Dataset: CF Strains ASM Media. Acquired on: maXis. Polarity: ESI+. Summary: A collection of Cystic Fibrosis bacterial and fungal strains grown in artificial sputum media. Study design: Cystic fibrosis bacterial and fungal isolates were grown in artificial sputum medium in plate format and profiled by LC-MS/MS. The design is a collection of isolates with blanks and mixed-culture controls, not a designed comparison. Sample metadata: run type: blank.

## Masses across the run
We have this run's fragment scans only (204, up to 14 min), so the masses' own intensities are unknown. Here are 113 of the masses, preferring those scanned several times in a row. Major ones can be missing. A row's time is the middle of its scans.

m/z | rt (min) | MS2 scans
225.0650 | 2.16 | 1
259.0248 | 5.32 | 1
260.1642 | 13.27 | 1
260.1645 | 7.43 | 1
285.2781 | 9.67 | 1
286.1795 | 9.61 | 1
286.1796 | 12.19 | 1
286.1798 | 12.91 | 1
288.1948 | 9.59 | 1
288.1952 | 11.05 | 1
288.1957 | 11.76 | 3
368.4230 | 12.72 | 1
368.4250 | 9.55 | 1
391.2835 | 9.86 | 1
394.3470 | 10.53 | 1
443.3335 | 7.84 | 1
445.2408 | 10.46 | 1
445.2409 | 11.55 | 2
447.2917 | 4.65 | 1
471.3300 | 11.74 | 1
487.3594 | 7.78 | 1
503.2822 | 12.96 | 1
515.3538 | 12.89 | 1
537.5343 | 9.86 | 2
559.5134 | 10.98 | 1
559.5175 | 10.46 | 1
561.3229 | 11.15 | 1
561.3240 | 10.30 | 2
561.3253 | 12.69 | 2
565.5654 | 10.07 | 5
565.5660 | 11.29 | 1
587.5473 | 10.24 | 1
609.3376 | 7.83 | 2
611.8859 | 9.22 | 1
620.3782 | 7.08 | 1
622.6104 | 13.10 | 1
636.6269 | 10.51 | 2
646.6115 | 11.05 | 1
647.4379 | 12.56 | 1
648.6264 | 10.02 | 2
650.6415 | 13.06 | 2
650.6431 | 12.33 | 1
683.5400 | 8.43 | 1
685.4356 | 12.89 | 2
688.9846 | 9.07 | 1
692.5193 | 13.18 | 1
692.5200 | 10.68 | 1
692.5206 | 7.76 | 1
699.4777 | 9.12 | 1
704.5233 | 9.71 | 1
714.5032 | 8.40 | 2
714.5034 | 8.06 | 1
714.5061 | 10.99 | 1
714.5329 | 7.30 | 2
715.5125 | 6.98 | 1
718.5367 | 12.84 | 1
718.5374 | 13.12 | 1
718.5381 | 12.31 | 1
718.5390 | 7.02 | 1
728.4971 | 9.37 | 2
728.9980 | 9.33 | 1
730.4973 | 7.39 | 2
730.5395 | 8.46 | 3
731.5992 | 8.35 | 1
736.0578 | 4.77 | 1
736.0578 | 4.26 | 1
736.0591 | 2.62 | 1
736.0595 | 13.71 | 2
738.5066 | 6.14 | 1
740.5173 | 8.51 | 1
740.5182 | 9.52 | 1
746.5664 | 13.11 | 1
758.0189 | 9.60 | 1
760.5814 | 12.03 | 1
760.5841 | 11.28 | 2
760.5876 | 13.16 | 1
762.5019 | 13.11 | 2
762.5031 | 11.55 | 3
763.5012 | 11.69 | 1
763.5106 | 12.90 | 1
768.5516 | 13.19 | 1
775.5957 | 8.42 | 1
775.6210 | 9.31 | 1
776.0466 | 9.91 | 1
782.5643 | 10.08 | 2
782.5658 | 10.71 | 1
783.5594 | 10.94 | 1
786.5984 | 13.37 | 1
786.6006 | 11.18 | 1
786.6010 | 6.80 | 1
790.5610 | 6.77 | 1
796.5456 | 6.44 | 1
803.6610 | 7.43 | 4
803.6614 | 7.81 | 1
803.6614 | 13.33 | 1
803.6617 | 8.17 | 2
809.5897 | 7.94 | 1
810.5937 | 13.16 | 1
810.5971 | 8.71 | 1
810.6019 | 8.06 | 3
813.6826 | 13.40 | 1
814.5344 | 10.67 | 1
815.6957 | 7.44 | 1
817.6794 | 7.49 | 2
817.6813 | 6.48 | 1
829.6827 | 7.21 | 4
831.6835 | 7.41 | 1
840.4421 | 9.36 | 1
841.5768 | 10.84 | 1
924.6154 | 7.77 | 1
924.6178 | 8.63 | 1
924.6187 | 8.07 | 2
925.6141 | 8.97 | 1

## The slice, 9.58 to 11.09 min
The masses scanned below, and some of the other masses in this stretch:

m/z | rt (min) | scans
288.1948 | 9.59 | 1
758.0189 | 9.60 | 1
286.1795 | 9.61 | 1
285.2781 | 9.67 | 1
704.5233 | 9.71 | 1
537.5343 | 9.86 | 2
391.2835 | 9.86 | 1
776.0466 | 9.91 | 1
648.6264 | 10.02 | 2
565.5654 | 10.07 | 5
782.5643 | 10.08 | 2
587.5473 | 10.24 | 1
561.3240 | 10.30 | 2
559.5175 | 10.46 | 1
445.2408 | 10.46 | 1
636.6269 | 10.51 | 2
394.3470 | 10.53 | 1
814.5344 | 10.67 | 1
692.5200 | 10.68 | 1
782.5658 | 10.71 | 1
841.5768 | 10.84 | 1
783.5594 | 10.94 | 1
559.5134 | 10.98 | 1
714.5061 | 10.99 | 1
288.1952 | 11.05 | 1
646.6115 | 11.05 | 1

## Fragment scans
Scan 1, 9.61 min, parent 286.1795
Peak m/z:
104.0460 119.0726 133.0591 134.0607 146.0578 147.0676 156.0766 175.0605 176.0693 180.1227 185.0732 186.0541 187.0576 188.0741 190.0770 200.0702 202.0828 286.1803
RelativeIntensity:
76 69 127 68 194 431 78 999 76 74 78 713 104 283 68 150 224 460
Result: C18H24NO2+; most likely C18H23NO2 as [M+H]+. No structure assigned. Some main peaks are unassigned, so the spectrum may be mixed.

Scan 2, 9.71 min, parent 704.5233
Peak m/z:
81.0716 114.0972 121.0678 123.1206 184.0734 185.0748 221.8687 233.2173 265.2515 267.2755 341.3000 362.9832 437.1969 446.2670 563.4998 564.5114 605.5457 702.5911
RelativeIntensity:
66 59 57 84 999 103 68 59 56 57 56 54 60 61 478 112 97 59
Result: The ion is C38H75NO8P+. Likely class: Glycerophospholipids.
Peak formulas, by exact mass: 265.2515 C18H33O+ | 446.2670 C22H41NO6P+ | 563.4998 C36H67O4+ | 564.5114 C32H71NO4P+

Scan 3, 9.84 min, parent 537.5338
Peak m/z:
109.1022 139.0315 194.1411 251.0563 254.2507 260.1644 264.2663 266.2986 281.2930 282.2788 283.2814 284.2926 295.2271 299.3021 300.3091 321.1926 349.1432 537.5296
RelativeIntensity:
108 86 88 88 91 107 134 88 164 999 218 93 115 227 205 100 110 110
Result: Ion formula probably C34H69N2O2+. A better scan would help confirm this.
Peak formulas, by exact mass: 109.1022 C8H13+ | 281.2930 C18H37N2+ | 282.2788 C18H36NO+ | 284.2926 C18H38NO+ | 537.5296 C34H69N2O2+ (precursor)
Possible structures for C34H68N2O2 [M+H]+ (probability): N-[2-(hexadecanoylamino)ethyl]hexadecanamide, CCCCCCCCCCCCCCCC(=O)NCCNC(=O)CCCCCCCCCCCCCCC (0.24) | 2-hexyl-N-[2-(2-hexyldecanoylamino)ethyl]decanamide, CCCCCCCCC(CCCCCC)C(=O)NCCNC(=O)C(CCCCCC)CCCCCCCC (0.03) | other (0.73)

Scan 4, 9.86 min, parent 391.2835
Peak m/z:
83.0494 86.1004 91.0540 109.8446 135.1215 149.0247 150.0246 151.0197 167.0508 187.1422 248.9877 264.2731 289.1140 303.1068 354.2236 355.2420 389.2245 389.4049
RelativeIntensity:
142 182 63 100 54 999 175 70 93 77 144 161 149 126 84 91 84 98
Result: [M+H]+ of C24H38O4; a weak lead is Dioctyl Phthalate, CCCCCCCCOC(=O)c1ccccc1C(=O)OCCCCCCCC or something close to it. Likely class: Benzene and substituted derivatives.
Peak formulas, by exact mass: 83.0494 C5H7O+ | 91.0540 C7H7+ | 149.0247 C8H5O3+

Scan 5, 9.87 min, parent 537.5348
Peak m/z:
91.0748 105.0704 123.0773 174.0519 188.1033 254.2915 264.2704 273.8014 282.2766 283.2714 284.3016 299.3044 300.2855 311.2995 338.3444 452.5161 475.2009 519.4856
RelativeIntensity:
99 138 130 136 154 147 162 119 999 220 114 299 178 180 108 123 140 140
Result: Ion formula probably C34H69N2O2+.

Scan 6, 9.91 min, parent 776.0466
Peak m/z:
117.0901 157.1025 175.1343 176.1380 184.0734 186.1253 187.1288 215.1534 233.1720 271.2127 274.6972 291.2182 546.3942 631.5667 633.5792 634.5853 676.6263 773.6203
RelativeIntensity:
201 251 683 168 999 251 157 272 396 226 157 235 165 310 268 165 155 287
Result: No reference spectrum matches. No confident formula. By mass alone: 157.1025 C12H13+.

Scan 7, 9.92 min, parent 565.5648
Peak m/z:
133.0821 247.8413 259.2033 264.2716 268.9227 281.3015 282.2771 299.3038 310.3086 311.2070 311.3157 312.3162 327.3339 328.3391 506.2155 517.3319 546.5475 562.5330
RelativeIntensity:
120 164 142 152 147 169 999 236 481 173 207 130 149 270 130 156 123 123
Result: The ion is C36H73N2O2+. A better scan would help confirm this.

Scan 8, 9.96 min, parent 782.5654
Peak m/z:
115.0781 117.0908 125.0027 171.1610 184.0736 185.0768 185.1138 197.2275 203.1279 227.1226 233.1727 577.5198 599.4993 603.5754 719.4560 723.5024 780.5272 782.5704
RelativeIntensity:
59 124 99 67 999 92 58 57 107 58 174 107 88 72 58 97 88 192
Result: C44H81NO8P+; most likely C44H80NO8P as [M+H]+. No structure assigned. Likely class: Glycerophospholipids.
Peak formulas, by exact mass: 117.0908 C6H13O2+ | 197.2275 C14H29+ | 203.1279 C10H19O4+ | 577.5198 C37H69O4+ | 723.5024 C41H72O8P+ (loss of C3H9N) | 782.5704 C44H81NO8P+ (precursor)

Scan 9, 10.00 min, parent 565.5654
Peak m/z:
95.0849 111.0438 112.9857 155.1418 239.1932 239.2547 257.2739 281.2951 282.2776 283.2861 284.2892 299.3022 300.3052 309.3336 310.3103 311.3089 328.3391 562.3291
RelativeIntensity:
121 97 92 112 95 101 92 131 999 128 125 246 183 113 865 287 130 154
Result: [M+H]+ of C36H72N2O2; a weak lead is N-[2-(hexadecanoylamino)ethyl]octadecanamide, CCCCCCCCCCCCCCCCCC(=O)NCCNC(=O)CCCCCCCCCCCCCCC or something close to it. A better scan would help confirm this.
Peak formulas, by exact mass: 95.0849 C7H11+ | 111.0438 C6H7O2+ | 155.1418 C10H19O+ | 281.2951 C18H37N2+ | 282.2776 C18H36NO+ | 310.3103 C20H40NO+

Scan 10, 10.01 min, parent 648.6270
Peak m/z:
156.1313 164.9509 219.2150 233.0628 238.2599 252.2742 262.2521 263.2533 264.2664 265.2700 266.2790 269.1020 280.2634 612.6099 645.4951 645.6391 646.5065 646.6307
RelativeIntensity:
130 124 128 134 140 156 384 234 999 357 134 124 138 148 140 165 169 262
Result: Ion formula probably C42H82NO3+. Some main peaks are unassigned, so the spectrum may be mixed.

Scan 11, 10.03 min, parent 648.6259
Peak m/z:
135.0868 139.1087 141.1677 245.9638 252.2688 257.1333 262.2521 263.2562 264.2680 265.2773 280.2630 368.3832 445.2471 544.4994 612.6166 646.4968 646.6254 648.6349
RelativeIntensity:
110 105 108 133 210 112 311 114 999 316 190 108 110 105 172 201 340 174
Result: C42H82NO3+; most likely C42H81NO3 as [M+H]+. No structure assigned.
Peak formulas, by exact mass: 252.2688 C17H34N+ | 262.2521 C18H32N+ | 264.2680 C18H34N+ | 280.2630 C18H34NO+ | 648.6349 C42H82NO3+ (precursor)

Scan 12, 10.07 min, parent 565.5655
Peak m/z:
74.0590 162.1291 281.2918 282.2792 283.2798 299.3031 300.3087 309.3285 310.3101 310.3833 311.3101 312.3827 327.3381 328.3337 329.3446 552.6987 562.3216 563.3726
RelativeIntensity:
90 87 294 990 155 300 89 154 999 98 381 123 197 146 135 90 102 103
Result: Ion formula probably C36H73N2O2+.
Peak formulas, by exact mass: 74.0590 C3H8NO+ | 162.1291 C11H16N+ | 282.2792 C18H36NO+ | 309.3285 C20H41N2+ | 310.3101 C20H40NO+ | 327.3381 C20H43N2O+
Possible structures for C36H72N2O2 [M+H]+ (probability): N-[2-(hexadecanoylamino)ethyl]octadecanamide, CCCCCCCCCCCCCCCCCC(=O)NCCNC(=O)CCCCCCCCCCCCCCC (0.37) | N-[4-(hexadecanoylamino)butyl]hexadecanamide, CCCCCCCCCCCCCCCC(=O)NCCCCNC(=O)CCCCCCCCCCCCCCC (0.05) | other (0.58)

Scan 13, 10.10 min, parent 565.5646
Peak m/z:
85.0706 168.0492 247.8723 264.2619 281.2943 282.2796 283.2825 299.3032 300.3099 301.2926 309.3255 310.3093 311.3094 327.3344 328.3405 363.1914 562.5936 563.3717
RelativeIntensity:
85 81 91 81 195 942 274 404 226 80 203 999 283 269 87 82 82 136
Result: [M+H]+ of C36H72N2O2; a weak lead is N-[2-(hexadecanoylamino)ethyl]octadecanamide, CCCCCCCCCCCCCCCCCC(=O)NCCNC(=O)CCCCCCCCCCCCCCC or something close to it. A better scan would help confirm this.
Peak formulas, by exact mass: 281.2943 C18H37N2+ | 282.2796 C18H36NO+ | 299.3032 C18H39N2O+ | 309.3255 C20H41N2+ | 310.3093 C20H40NO+ | 327.3344 C20H43N2O+

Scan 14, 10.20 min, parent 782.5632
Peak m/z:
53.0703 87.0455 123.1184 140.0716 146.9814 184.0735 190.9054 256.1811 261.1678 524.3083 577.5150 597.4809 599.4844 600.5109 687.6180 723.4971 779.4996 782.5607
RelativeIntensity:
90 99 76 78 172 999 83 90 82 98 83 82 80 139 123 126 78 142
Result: Probably PC 36:4, C44H80NO8P, as [M+H]+. A better scan would help confirm this.
Peak formulas, by exact mass: 140.0716 C7H10NO2+ | 261.1678 C13H25O5+ | 597.4809 C32H70O7P+ | 723.4971 C41H72O8P+ (loss of C3H9N) | 782.5607 C44H81NO8P+ (precursor)

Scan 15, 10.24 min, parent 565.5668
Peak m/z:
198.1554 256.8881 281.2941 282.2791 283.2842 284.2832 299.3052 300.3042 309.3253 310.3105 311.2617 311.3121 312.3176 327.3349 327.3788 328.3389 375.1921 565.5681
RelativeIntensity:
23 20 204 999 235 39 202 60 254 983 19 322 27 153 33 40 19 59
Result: [M+H]+ of C36H72N2O2; probably N-[2-(hexadecanoylamino)ethyl]octadecanamide, CCCCCCCCCCCCCCCCCC(=O)NCCNC(=O)CCCCCCCCCCCCCCC or a near isomer. Likely class: Fatty Acyls.
Peak formulas, by exact mass: 281.2941 C18H37N2+ | 282.2791 C18H36NO+ | 299.3052 C18H39N2O+ | 309.3253 C20H41N2+ | 310.3105 C20H40NO+ | 327.3349 C20H43N2O+ | 565.5681 C36H73N2O2+ (precursor)

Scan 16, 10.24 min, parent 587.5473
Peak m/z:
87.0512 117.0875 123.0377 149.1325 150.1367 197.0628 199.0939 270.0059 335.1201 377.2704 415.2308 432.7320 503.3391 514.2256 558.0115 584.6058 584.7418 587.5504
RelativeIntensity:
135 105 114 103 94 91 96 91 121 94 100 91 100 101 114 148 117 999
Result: The ion is C36H72N2NaO2+. This ion alone may not settle the call.

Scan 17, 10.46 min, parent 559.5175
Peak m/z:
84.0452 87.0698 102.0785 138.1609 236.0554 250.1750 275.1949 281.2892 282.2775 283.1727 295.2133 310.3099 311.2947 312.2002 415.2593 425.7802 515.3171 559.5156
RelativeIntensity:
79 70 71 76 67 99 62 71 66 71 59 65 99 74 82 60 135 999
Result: The ion is C34H68N2NaO2+. This ion alone may not settle the call.

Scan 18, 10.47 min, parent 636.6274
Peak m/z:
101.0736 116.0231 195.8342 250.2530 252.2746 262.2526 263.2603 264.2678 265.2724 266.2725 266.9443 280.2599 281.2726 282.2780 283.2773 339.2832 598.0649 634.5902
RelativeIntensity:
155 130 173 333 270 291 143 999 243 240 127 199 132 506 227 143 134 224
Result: ceramide; Cer 41:1;O2; C41H81NO3; [M+H]+.
Peak formulas, by exact mass: 250.2530 C17H32N+ | 262.2526 C18H32N+ | 264.2678 C18H34N+ | 282.2780 C18H36NO+

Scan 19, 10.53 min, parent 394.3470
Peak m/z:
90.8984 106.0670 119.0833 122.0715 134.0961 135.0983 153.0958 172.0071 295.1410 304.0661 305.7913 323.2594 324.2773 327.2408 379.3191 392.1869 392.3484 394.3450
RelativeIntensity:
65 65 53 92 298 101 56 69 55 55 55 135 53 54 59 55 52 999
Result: Ion formula probably C28H44N+.

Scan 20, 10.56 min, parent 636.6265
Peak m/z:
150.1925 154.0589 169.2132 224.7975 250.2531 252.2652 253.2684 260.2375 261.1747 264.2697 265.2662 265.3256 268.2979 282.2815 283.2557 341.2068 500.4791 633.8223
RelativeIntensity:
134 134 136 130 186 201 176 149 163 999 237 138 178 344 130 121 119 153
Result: The fragments point to ceramide: Cer 18:1;O2/23:0, C41H81NO3, [M+H]+.
Peak formulas, by exact mass: 250.2531 C17H32N+ | 260.2375 C18H30N+ | 264.2697 C18H34N+ | 268.2979 C18H38N+ | 282.2815 C18H36NO+

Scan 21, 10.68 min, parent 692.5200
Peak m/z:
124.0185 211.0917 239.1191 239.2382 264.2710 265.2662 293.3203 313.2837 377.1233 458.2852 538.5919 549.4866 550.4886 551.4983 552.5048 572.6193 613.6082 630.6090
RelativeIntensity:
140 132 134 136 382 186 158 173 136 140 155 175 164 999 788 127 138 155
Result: Lipid: PE 32:0 (C37H74NO8P, [M+H]+).
Peak formulas, by exact mass: 239.2382 C16H31O+ | 293.3203 C21H41+ | 458.2852 C20H45NO8P+ | 549.4866 C35H65O4+

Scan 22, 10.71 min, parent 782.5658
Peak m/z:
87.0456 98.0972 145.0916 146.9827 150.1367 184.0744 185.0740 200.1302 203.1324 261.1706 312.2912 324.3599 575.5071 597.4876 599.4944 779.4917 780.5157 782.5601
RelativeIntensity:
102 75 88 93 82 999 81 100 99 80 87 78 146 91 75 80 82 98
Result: Probably PC 36:4, C44H80NO8P, as [M+H]+.
Peak formulas, by exact mass: 98.0972 C6H12N+ | 261.1706 C13H25O5+ | 312.2912 C19H38NO2+ | 324.3599 C22H46N+ | 575.5071 C37H67O4+

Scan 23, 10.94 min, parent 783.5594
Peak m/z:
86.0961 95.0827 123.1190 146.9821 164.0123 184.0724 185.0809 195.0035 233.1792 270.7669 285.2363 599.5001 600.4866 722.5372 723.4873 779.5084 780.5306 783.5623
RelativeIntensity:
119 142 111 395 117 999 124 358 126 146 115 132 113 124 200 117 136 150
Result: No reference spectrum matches. No confident formula. By mass alone: 86.0961 C5H12N+.

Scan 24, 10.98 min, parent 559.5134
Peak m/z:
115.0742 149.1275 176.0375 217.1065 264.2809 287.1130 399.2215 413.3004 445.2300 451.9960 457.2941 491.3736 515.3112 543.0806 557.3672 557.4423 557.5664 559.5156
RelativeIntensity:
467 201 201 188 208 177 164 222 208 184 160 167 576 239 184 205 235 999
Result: Ion formula probably C34H68N2NaO2+. This ion alone may not settle the call.

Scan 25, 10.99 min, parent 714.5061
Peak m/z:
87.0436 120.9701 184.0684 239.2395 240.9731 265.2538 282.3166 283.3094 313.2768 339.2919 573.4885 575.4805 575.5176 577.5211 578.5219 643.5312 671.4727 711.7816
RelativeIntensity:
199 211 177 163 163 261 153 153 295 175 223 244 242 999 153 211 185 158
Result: Ion formula probably C39H73NO8P+. Likely class: Glycerophospholipids.
Peak formulas, by exact mass: 87.0436 C4H7O2+ | 265.2538 C18H33O+ | 282.3166 C19H40N+ | 573.4885 C37H65O4+ | 575.4805 C33H68O5P+ | 577.5211 C37H69O4+

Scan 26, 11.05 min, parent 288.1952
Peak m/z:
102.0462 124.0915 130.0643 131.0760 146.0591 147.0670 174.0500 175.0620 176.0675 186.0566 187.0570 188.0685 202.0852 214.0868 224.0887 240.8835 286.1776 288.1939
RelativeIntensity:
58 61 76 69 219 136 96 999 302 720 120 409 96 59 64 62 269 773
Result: The ion is C18H26NO2+. A better scan would help confirm this.

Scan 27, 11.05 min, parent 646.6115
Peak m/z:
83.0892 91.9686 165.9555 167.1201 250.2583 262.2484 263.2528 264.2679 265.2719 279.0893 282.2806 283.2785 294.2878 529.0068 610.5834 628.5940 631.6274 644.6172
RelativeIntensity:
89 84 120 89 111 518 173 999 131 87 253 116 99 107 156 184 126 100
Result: Fragments are those of a ceramide. Mass fits Cer 18:1;O2/24:2, C42H79NO3, as [M+H]+.
Peak formulas, by exact mass: 264.2679 C18H34N+ | 282.2806 C18H36NO+

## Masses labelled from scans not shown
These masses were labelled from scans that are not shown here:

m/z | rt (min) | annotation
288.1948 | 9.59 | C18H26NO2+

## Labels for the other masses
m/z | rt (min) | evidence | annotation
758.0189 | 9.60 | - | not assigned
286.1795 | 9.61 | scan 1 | probably C18H23NO2 [M+H]+ (the spectrum may be mixed)
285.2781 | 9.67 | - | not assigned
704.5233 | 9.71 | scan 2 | C38H75NO8P+
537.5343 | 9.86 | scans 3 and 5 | tentatively C34H69N2O2+
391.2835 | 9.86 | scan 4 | tentatively Dioctyl Phthalate or an isomer, C24H38O4 [M+H]+, usually a lab contaminant
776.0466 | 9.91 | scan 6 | not assigned
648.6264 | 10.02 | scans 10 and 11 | probably C42H81NO3 [M+H]+
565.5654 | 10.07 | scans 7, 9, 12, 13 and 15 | likely N-[2-(hexadecanoylamino)ethyl]octadecanamide or an isomer, C36H72N2O2 [M+H]+, usually a lab contaminant
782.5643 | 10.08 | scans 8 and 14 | likely PC 36:4, C44H80NO8P [M+H]+
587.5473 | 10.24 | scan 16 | probably C36H72N2NaO2+
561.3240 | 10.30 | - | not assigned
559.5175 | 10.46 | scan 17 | probably C34H68N2NaO2+
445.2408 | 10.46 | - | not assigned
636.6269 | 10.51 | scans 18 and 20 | Cer 41:1;O2, C41H81NO3 [M+H]+
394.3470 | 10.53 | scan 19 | tentatively C28H44N+
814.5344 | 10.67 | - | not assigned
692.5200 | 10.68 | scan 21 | PE 32:0, C37H74NO8P [M+H]+
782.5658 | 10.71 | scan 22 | likely PC 36:4, C44H80NO8P [M+H]+
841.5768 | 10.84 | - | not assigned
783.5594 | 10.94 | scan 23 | not assigned
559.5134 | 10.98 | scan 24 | tentatively C34H68N2NaO2+
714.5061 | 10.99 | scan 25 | tentatively C39H73NO8P+
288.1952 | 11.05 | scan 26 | probably C18H26NO2+
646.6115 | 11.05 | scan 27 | Cer 18:1;O2/24:2, C42H79NO3 [M+H]+